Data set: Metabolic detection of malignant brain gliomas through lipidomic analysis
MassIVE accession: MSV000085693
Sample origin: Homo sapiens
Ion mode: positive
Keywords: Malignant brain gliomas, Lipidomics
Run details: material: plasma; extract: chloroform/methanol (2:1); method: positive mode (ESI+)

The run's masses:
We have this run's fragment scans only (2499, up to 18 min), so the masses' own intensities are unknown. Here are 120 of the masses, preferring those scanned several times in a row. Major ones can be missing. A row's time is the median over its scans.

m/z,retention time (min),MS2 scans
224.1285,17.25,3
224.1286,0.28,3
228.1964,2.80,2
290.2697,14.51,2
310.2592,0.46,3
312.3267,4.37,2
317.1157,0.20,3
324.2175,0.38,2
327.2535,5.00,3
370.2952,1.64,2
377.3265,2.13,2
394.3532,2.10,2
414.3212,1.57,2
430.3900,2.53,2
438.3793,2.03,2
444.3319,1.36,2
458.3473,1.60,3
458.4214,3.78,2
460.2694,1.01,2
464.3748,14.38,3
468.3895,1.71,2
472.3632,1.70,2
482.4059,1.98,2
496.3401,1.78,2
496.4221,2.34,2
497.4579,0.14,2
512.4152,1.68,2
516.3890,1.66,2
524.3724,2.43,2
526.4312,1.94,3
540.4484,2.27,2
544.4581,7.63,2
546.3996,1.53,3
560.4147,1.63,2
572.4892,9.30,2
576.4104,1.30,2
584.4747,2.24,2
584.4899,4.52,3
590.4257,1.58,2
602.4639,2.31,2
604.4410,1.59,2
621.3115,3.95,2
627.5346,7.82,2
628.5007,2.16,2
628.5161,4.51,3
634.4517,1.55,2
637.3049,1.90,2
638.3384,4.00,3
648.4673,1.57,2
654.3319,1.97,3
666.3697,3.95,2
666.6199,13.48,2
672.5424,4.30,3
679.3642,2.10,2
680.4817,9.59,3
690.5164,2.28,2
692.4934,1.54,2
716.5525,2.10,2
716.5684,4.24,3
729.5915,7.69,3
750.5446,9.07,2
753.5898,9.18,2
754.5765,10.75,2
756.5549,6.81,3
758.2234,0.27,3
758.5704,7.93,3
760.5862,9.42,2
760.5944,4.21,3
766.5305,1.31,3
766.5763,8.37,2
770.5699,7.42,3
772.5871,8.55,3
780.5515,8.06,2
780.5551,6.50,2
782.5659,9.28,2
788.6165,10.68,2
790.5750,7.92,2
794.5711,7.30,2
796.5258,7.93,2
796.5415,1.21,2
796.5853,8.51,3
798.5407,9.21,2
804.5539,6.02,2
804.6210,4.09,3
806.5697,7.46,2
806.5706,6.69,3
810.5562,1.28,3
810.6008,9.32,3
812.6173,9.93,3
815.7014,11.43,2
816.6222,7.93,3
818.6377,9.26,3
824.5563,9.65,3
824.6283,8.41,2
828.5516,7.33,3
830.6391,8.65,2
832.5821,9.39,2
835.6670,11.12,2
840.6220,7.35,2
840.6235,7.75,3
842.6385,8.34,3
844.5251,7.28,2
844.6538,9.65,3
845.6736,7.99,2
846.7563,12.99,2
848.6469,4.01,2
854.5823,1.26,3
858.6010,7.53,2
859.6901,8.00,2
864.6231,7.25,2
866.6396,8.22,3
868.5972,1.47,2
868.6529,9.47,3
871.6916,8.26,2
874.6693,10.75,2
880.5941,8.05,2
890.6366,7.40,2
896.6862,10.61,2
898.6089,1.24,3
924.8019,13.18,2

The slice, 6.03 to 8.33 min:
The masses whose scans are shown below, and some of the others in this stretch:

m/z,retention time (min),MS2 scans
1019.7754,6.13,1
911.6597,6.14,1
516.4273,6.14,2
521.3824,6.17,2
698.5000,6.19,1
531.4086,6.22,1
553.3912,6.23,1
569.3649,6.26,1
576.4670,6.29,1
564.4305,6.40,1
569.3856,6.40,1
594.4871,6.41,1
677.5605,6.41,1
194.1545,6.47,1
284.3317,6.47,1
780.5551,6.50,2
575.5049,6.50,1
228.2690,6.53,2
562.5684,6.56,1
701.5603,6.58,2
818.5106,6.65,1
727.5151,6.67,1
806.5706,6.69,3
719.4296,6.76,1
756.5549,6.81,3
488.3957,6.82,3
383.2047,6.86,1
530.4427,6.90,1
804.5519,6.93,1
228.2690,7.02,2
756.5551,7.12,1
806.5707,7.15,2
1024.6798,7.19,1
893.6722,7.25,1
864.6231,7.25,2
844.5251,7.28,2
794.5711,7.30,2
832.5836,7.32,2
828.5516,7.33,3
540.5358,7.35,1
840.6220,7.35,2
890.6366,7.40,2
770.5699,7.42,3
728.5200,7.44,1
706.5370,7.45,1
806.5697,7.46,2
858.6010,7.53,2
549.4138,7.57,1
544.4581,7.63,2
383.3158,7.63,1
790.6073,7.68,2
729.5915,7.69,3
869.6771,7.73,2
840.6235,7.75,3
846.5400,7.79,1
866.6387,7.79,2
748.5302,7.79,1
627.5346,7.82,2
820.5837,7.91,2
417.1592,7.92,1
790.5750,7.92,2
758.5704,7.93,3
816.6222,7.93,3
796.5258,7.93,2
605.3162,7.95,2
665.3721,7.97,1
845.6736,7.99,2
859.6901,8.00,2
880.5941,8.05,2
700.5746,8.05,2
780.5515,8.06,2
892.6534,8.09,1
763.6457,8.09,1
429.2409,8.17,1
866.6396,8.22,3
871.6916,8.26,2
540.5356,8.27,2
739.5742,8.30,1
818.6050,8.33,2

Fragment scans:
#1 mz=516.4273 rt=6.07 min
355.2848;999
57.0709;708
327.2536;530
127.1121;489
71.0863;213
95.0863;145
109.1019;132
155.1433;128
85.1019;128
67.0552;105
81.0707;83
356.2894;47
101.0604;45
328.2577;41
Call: C29H58NO6+; most likely C29H54O6 as [M+NH4]+. No structure assigned. (p = 0.98). Class: Glycerolipids.
Annotated peaks:
- 57.0709: C4H9+
- 67.0552: C5H7+
- 71.0863: C5H11+
- 81.0707: C6H9+
- 85.1019: C6H13+
- 95.0863: C7H11+
- 101.0604: C5H9O2+
- 109.1019: C8H13+
- 127.1121: C8H15O+
- 155.1433: C10H19O+
- 327.2536: C19H35O4+
- 355.2848: C21H39O4+

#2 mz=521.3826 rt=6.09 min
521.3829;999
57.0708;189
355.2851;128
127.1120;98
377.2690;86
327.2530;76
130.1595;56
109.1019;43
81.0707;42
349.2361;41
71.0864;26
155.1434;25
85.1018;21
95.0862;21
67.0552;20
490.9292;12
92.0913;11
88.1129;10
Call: Comes out with scan 1, and the two masses fit one molecule, C29H54O6, as [M+NH4]+ there and [M+Na]+ here. The ion is then C29H54NaO6+.
Annotated peaks:
- 57.0708: C4H9+
- 67.0552: C5H7+
- 71.0864: C5H11+
- 81.0707: C6H9+
- 85.1018: C6H13+
- 95.0862: C7H11+
- 109.1019: C8H13+
- 127.1120: C8H15O+
- 155.1434: C10H19O+
- 327.2530: C17H36NaO4+
- 349.2361: C19H34NaO4+
- 377.2690: C21H38NaO4+
- 521.3829: precursor

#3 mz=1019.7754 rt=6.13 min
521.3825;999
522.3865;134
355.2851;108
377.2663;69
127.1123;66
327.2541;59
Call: Comes out with scan 1, and the two masses fit one molecule, C29H54O6, as [M+NH4]+ there and [2M+Na]+ here. So this ion is probably C58H108NaO12+.

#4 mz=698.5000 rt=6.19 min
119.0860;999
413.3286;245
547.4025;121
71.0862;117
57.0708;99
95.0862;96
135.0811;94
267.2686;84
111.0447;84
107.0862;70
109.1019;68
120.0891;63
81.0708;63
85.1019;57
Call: C42H68NO7+; most likely C42H64O7 as [M+NH4]+. No structure assigned. (p = 0.91).
Structure candidates for C42H64O7 [M+NH4]+, most likely first:
- CCCCCCCCCCCCCCCCCC(=O)OCC(O)C1OC(c2ccc(C)c(C)c2)OC2COC(c3ccc(C)c(C)c3)OC21 (0.47)
- something else (0.53)
Annotated peaks:
- 57.0708: C4H9+
- 71.0862: C5H11+
- 81.0708: C6H9+
- 85.1019: C6H13+
- 95.0862: C7H11+
- 107.0862: C8H11+
- 109.1019: C8H13+
- 111.0447: C6H7O2+
- 119.0860: C9H11+
- 135.0811: C9H11O+
- 267.2686: C18H35O+
- 413.3286: C24H45O5+
- 547.4025: C33H55O6+

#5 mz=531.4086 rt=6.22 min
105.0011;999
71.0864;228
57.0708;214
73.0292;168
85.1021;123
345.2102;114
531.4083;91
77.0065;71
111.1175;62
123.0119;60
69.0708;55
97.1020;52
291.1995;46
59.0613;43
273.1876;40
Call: [M+H]+ of C30H58O5S; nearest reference CCCCCCCCCCCCOC(=O)CCSCCC(=O)OCCCCCCC(O)CCCCC, or a close isomer. Chain isomers are possible.
Annotated peaks:
- 71.0864: C5H11+
- 73.0292: C3H5O2+
- 77.0065: C2H5OS+
- 85.1021: C6H13+
- 97.1020: C7H13+
- 105.0011: C3H5O2S+
- 111.1175: C8H15+
- 123.0119: C3H7O3S+
- 291.1995: C15H31O3S+
- 345.2102: C18H33O4S+
- 531.4083: precursor

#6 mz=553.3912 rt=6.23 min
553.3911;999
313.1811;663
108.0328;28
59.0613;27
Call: Appears at about the same time as scan 5, and together they fit one molecule, C30H58O5S, as [M+H]+ there and [M+Na]+ here. That would make the ion C30H58NaO5S+.
Structure candidates for C30H58O5S [M+Na]+, most likely first:
- Didodecyl 3,3'-sulphinylbispropionate, CCCCCCCCCCCCOC(=O)CC[S+]([O-])CCC(=O)OCCCCCCCCCCCC (0.24)
- something else (0.76)
Annotated peaks:
- 313.1811: C15H30NaO3S+
- 553.3911: precursor

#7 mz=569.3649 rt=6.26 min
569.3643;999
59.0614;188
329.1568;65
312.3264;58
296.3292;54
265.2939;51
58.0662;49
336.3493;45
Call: Appears at about the same time as scan 5, and the two masses fit one molecule, C30H58O5S, as [M+H]+ there and [M+K]+ here. That would make the ion C30H58KO5S+.

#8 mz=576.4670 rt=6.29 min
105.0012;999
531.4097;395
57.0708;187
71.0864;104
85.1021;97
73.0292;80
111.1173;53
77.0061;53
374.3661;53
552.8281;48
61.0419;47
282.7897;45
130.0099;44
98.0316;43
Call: C32H66NO5S+; most likely C32H62O5S as [M+NH4]+. No structure assigned. (p = 0.85). Class: Carboxylic acids and derivatives.
Structure candidates for C32H62O5S [M+NH4]+, most likely first:
- CCCCCCCCCCCCCOC(=O)CC[S+]([O-])CCC(=O)OCCCCCCCCCCCCC (in silico) (0.14)
- CCCCCCCCCCCCCCOC(=O)CC[S+]([O-])CCC(=O)OCCCCCCCCCCCC (in silico) (0.03)
- CCCCCCCCCCCCOC(=O)CCSCCC(=O)OCCCCCCCCCCCCCCO (in silico) (0.03)
- something else (0.80)
Annotated peaks:
- 57.0708: C4H9+
- 71.0864: C5H11+
- 73.0292: C3H5O2+
- 77.0061: C2H5OS+
- 85.1021: C6H13+
- 105.0012: C3H5O2S+
- 111.1173: C8H15+
- 374.3661: C22H48NO3+
- 531.4097: C30H59O5S+ (loss of C2H7N)

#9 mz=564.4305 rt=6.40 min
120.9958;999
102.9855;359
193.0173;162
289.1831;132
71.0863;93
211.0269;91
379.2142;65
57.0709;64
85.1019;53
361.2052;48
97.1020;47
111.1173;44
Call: Tentatively Propanoic acid, 3,3'-sulfonylbis-, didodecyl ester, CCCCCCCCCCCCOC(=O)CCS(=O)(=O)CCC(=O)OCCCCCCCCCCCC or a related isomer (C30H58O6S, [M+NH4]+). (p = 0.51). Class: Carboxylic acids and derivatives.
Annotated peaks:
- 57.0709: C4H9+
- 71.0863: C5H11+
- 85.1019: C6H13+
- 97.1020: C7H13+
- 102.9855: C3H3O2S+
- 111.1173: C8H15+
- 120.9958: C3H5O3S+
- 193.0173: C6H9O5S+

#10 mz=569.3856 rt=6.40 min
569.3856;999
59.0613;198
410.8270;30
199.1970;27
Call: Elutes with scan 9, and together they fit one molecule, C30H58O6S, as [M+NH4]+ there and [M+Na]+ here. So this ion is probably C30H58NaO6S+.

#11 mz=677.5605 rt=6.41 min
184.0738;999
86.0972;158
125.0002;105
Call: sphingomyelin; SM 32:0;O2; C37H77N2O6P; [M+H]+. Only the total of carbons and double bonds is known.
Annotated peaks:
- 86.0972: C5H12N+
- 125.0002: C2H6O4P+
- 184.0738: C5H15NO4P+

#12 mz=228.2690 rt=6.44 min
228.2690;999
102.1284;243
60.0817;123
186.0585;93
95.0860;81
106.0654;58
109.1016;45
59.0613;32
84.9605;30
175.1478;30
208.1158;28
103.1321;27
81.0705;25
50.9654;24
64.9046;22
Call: Ion formula C15H34N+; adduct and structure open.

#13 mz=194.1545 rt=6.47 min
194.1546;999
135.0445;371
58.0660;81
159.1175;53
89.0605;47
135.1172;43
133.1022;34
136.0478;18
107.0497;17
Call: C12H20NO+; most likely C12H19NO as [M+H]+. No structure assigned.

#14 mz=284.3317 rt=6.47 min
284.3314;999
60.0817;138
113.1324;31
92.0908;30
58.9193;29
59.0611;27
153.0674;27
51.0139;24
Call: Ion formula C19H42N+; adduct and structure open. (p = 1.00). Class: Organonitrogen compounds.
Annotated peaks:
- 60.0817: C3H10N+
- 113.1324: C8H17+
- 284.3314: precursor

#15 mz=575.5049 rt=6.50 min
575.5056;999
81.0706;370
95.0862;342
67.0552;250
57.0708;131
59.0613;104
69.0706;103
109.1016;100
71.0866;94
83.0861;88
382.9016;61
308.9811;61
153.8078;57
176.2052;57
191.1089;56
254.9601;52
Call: Tentative composition C37H67O4+. This spectrum alone may not be enough to confirm it. (p = 0.55).
Annotated peaks:
- 57.0708: C4H9+
- 67.0552: C5H7+
- 69.0706: C5H9+
- 71.0866: C5H11+
- 81.0706: C6H9+
- 83.0861: C6H11+
- 95.0862: C7H11+
- 109.1016: C8H13+
- 575.5056: precursor

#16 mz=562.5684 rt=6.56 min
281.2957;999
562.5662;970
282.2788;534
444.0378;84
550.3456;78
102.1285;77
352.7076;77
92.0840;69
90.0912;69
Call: Low-mass fragments fit 102.1285 C6H16N+, 90.0912 C4H12NO+. Formula: undetermined. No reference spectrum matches.

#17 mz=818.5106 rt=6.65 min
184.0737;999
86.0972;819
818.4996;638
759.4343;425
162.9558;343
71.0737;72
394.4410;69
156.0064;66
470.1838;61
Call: Likely the lipid PC 36:5 (C44H78NO8P, [M+K]+). Another ion of the same compound would help confirm this. (p = 0.78).
Annotated peaks:
- 86.0972: C5H12N+
- 162.9558: C2H5KO4P+

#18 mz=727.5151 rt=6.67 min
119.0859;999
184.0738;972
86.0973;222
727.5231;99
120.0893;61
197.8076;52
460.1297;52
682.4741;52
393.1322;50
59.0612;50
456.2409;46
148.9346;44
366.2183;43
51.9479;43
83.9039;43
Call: Low-mass fragments fit 119.0859 C9H11+, 86.0973 C5H12N+. Formula: undetermined. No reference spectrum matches.

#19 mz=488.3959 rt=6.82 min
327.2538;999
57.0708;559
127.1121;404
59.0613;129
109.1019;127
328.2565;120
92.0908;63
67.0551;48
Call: Tentative composition C27H54NO6+.
Annotated peaks:
- 57.0708: C4H9+
- 67.0551: C5H7+
- 109.1019: C8H13+
- 127.1121: C8H15O+
- 327.2538: C19H35O4+

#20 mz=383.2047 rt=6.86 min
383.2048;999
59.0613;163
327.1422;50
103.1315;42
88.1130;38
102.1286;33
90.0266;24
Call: Neutral losses: C4H8 to 327.1422. Low-mass fragments fit 102.1286 C6H16N+, 88.1130 C5H14N+, 59.0613 C2H7N2+. Tentative formulas, best first: C16H27N6O5+ 0.13. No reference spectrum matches.

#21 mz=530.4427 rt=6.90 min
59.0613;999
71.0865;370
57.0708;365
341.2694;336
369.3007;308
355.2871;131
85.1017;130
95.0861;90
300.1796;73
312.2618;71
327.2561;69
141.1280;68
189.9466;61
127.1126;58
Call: Ion formula C30H60NO6+; adduct and structure open. (p = 1.00). Class: Glycerolipids.
Annotated peaks:
- 57.0708: C4H9+
- 71.0865: C5H11+
- 85.1017: C6H13+
- 95.0861: C7H11+
- 127.1126: C8H15O+
- 141.1280: C9H17O+
- 327.2561: C19H35O4+
- 341.2694: C20H37O4+
- 355.2871: C21H39O4+
- 369.3007: C22H41O4+

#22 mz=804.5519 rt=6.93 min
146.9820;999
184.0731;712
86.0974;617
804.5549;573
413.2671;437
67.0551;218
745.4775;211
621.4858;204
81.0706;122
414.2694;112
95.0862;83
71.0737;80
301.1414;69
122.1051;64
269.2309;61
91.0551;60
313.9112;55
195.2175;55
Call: Likely the lipid PC 36:4 (C44H80NO8P, [M+Na]+). (p = 0.72).
Annotated peaks:
- 67.0551: C5H7+
- 81.0706: C6H9+
- 86.0974: C5H12N+
- 91.0551: C7H7+
- 95.0862: C7H11+
- 146.9820: C2H5NaO4P+
- 804.5549: precursor

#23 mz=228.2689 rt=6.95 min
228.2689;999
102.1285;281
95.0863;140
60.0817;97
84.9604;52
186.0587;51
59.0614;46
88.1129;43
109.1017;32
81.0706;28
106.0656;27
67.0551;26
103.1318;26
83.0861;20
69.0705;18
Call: Ion formula C15H34N+; adduct and structure open. (p = 0.99).
Annotated peaks:
- 69.0705: C5H9+
- 83.0861: C6H11+
- 228.2689: precursor

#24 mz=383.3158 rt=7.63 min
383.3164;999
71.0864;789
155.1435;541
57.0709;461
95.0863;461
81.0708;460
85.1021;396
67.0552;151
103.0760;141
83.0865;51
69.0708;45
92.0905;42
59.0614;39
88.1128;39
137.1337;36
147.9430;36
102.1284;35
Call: C23H43O4+; most likely C23H44O5 as [M+H-H2O]+. No structure assigned. (p = 0.72). Class: Glycerolipids.
Annotated peaks:
- 57.0709: C4H9+
- 67.0552: C5H7+
- 69.0708: C5H9+
- 71.0864: C5H11+
- 81.0708: C6H9+
- 83.0865: C6H11+
- 85.1021: C6H13+
- 95.0863: C7H11+
- 103.0760: C5H11O2+
- 137.1337: C10H17+
- 155.1435: C10H19O+
- 383.3164: precursor

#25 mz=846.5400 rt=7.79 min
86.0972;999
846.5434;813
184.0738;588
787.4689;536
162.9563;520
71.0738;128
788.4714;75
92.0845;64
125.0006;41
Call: Neutral losses: C3H9N to 787.4689. Low-mass fragments fit 86.0972 C5H12N+. Formula: undetermined. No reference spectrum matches.

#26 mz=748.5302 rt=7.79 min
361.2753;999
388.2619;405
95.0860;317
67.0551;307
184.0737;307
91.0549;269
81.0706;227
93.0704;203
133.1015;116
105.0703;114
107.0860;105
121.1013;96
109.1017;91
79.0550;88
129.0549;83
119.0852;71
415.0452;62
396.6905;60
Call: Ion formula C43H75NO7P+; adduct and structure open. (p = 0.99).
Annotated peaks:
- 67.0551: C5H7+
- 79.0550: C6H7+
- 81.0706: C6H9+
- 91.0549: C7H7+
- 93.0704: C7H9+
- 95.0860: C7H11+
- 105.0703: C8H9+
- 107.0860: C8H11+
- 109.1017: C8H13+
- 119.0852: C9H11+
- 121.1013: C9H13+
- 129.0549: C6H9O3+
- 133.1015: C10H13+
- 184.0737: C5H15NO4P+
- 361.2753: C23H37O3+
- 388.2619: C20H39NO4P+

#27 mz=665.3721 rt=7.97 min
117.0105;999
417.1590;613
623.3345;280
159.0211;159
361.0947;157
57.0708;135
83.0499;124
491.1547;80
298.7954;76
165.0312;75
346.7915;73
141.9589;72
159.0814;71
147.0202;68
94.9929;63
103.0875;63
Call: Tentative formulas, best first: C33H46FN10O4+ 0.84. If C33H46FN10O4+: fragment formulas: 159.0814 C11H11O+, 159.0211 C5H4FN2O3+, 117.0105 C3H2FN2O2+, 103.0875 C4H11N2O+, 83.0499 C5H7O+, 57.0708 C4H9+. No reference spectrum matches.

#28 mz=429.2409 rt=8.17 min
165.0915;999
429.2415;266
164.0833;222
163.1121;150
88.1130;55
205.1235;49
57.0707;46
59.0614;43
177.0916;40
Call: C24H38KO4+; most likely C24H38O4 as [M+K]+. No structure assigned. (p = 0.70).
Structure candidates for C24H38O4 [M+K]+, most likely first:
- 9'-Carboxy-alpha-chromanol, Cc1c(C)c2c(c(C)c1O)CCC(C)(CCCC(C)CCCC(C)C(=O)O)O2 (0.44)
- something else (0.56)
Annotated peaks:
- 57.0707: C4H9+
- 163.1121: C11H15O+
- 164.0833: C10H12O2+•
- 165.0915: C10H13O2+
- 177.0916: C11H13O2+
- 205.1235: C13H17O2+
- 429.2415: precursor

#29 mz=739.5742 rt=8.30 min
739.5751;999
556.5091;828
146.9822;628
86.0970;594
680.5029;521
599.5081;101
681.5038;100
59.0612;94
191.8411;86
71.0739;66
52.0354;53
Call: C40H81N2NaO6P+; most likely C40H81N2O6P as [M+Na]+. No structure assigned. (p = 0.96). Class: Sphingolipids.
Annotated peaks:
- 59.0612: C2H7N2+
- 86.0970: C5H12N+
- 146.9822: C2H5NaO4P+
- 556.5091: C35H67NNaO2+
- 680.5029: C37H72NNaO6P+ (loss of C3H9N)
- 739.5751: precursor

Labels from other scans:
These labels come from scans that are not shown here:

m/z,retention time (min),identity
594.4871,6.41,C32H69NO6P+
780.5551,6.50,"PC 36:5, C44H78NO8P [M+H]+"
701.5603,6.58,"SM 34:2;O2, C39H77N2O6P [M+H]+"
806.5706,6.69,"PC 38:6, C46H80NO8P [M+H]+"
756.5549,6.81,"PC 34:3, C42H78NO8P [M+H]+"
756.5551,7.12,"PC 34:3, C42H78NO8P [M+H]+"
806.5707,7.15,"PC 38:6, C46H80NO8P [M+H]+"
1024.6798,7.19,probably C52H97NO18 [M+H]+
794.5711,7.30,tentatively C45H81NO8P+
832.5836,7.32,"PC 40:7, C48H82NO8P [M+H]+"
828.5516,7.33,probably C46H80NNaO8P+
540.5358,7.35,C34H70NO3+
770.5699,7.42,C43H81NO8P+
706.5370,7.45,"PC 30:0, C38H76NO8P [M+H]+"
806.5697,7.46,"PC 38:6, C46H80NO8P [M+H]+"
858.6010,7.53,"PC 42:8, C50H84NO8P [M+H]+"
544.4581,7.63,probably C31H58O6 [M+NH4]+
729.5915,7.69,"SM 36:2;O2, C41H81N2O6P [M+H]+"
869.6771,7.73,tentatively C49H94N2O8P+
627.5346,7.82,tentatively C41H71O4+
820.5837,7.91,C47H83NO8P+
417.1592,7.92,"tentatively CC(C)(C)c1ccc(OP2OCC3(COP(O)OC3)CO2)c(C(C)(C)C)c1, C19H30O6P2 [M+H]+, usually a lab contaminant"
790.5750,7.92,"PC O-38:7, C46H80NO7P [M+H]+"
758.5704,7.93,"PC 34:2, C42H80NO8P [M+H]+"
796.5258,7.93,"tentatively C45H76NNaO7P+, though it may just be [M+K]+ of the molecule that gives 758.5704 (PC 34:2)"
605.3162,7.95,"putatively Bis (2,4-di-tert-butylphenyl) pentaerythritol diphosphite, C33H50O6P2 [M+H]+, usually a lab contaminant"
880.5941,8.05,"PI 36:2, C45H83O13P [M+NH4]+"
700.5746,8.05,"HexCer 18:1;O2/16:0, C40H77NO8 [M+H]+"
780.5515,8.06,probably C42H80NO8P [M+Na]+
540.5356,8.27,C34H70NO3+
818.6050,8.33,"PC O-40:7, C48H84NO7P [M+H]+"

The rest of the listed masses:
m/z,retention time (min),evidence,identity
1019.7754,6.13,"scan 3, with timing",probably [2M+Na]+ of the molecule that gives 516.4273 (C29H54O6)
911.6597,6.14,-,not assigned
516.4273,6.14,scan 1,probably C29H54O6 [M+NH4]+
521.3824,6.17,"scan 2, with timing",probably [M+Na]+ of the molecule that gives 516.4273 (C29H54O6)
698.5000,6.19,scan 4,probably C42H64O7 [M+NH4]+
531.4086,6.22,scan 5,"tentatively CCCCCCCCCCCCOC(=O)CCSCCC(=O)OCCCCCCC(O)CCCCC or an isomer, C30H58O5S [M+H]+, usually a lab contaminant"
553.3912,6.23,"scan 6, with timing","probably [M+Na]+ of the molecule that gives 531.4086 (tentatively CCCCCCCCCCCCOC(=O)CCSCCC(=O)OCCCCCCC(O)CCCCC or an isomer), usually a lab contaminant"
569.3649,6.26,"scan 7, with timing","probably [M+K]+ of the molecule that gives 531.4086 (tentatively CCCCCCCCCCCCOC(=O)CCSCCC(=O)OCCCCCCC(O)CCCCC or an isomer), usually a lab contaminant"
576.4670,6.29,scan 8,probably C32H62O5S [M+NH4]+
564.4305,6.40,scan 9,"tentatively Propanoic acid, 3,3'-sulfonylbis-, didodecyl ester or an isomer, C30H58O6S [M+NH4]+, usually a lab contaminant"
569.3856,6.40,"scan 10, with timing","probably [M+Na]+ of the molecule that gives 564.4305 (C30H58O6S), usually a lab contaminant"
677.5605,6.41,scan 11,"SM 32:0;O2, C37H77N2O6P [M+H]+"
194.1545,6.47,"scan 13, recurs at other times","probably C12H19NO [M+H]+ (perhaps background, or a peak's tail)"
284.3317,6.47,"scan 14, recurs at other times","C19H42N+ (perhaps background, or a peak's tail)"
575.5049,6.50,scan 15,tentatively C37H67O4+
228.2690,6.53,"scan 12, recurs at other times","probably C15H34N+ (perhaps background, or a peak's tail)"
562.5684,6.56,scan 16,not assigned
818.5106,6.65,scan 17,"likely PC 36:5, C44H78NO8P [M+K]+"
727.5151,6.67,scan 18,not assigned
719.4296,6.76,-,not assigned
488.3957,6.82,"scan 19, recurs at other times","tentatively C27H54NO6+ (perhaps background, or a peak's tail)"
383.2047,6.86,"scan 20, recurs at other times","not assigned (perhaps background, or a peak's tail)"
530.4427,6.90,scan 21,C30H60NO6+
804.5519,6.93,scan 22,"likely PC 36:4, C44H80NO8P [M+Na]+"
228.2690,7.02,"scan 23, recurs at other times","C15H34N+ (perhaps background, or a peak's tail)"
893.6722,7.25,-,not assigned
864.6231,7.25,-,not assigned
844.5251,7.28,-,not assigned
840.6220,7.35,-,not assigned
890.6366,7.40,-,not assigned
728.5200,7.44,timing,probably [M+Na]+ of the molecule that gives 706.5370 (PC 30:0)
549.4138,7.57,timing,probably [M+Na]+ of the molecule that gives 544.4581 (C31H58O6)
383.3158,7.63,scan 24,probably C23H44O5 [M+H-H2O]+
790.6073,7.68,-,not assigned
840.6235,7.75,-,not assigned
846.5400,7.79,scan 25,not assigned
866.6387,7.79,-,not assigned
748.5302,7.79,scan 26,C43H75NO7P+
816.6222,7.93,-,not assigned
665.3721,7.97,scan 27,not assigned
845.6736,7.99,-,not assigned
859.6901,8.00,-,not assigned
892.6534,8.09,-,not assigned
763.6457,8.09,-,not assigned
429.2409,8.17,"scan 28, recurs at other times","probably C24H38O4 [M+K]+ (perhaps background, or a peak's tail)"
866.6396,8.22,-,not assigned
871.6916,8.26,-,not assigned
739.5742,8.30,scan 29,probably C40H81N2O6P [M+Na]+

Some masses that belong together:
- At 6.14 min, 3 masses probably come from one molecule, C29H54O6: 516.4273 [M+NH4]+, 521.3824 [M+Na]+ and 1019.7754 [2M+Na]+.
- At 6.22 min, 3 masses probably come from one molecule, tentatively CCCCCCCCCCCCOC(=O)CCSCCC(=O)OCCCCCCC(O)CCCCC or an isomer (C30H58O5S), usually a lab contaminant: 531.4086 [M+H]+, 553.3912 [M+Na]+ and 569.3649 [M+K]+.
- At 6.40 min, 2 masses probably come from one molecule, tentatively Propanoic acid, 3,3'-sulfonylbis-, didodecyl ester or an isomer (C30H58O6S), usually a lab contaminant: 564.4305 [M+NH4]+ and 569.3856 [M+Na]+.
- At 7.45 min, 2 masses probably come from one molecule, PC 30:0 (C38H76NO8P): 706.5370 [M+H]+ and 728.5200 [M+Na]+.
- At 7.63 min, 2 masses probably come from one molecule, C31H58O6: 544.4581 [M+NH4]+ and 549.4138 [M+Na]+.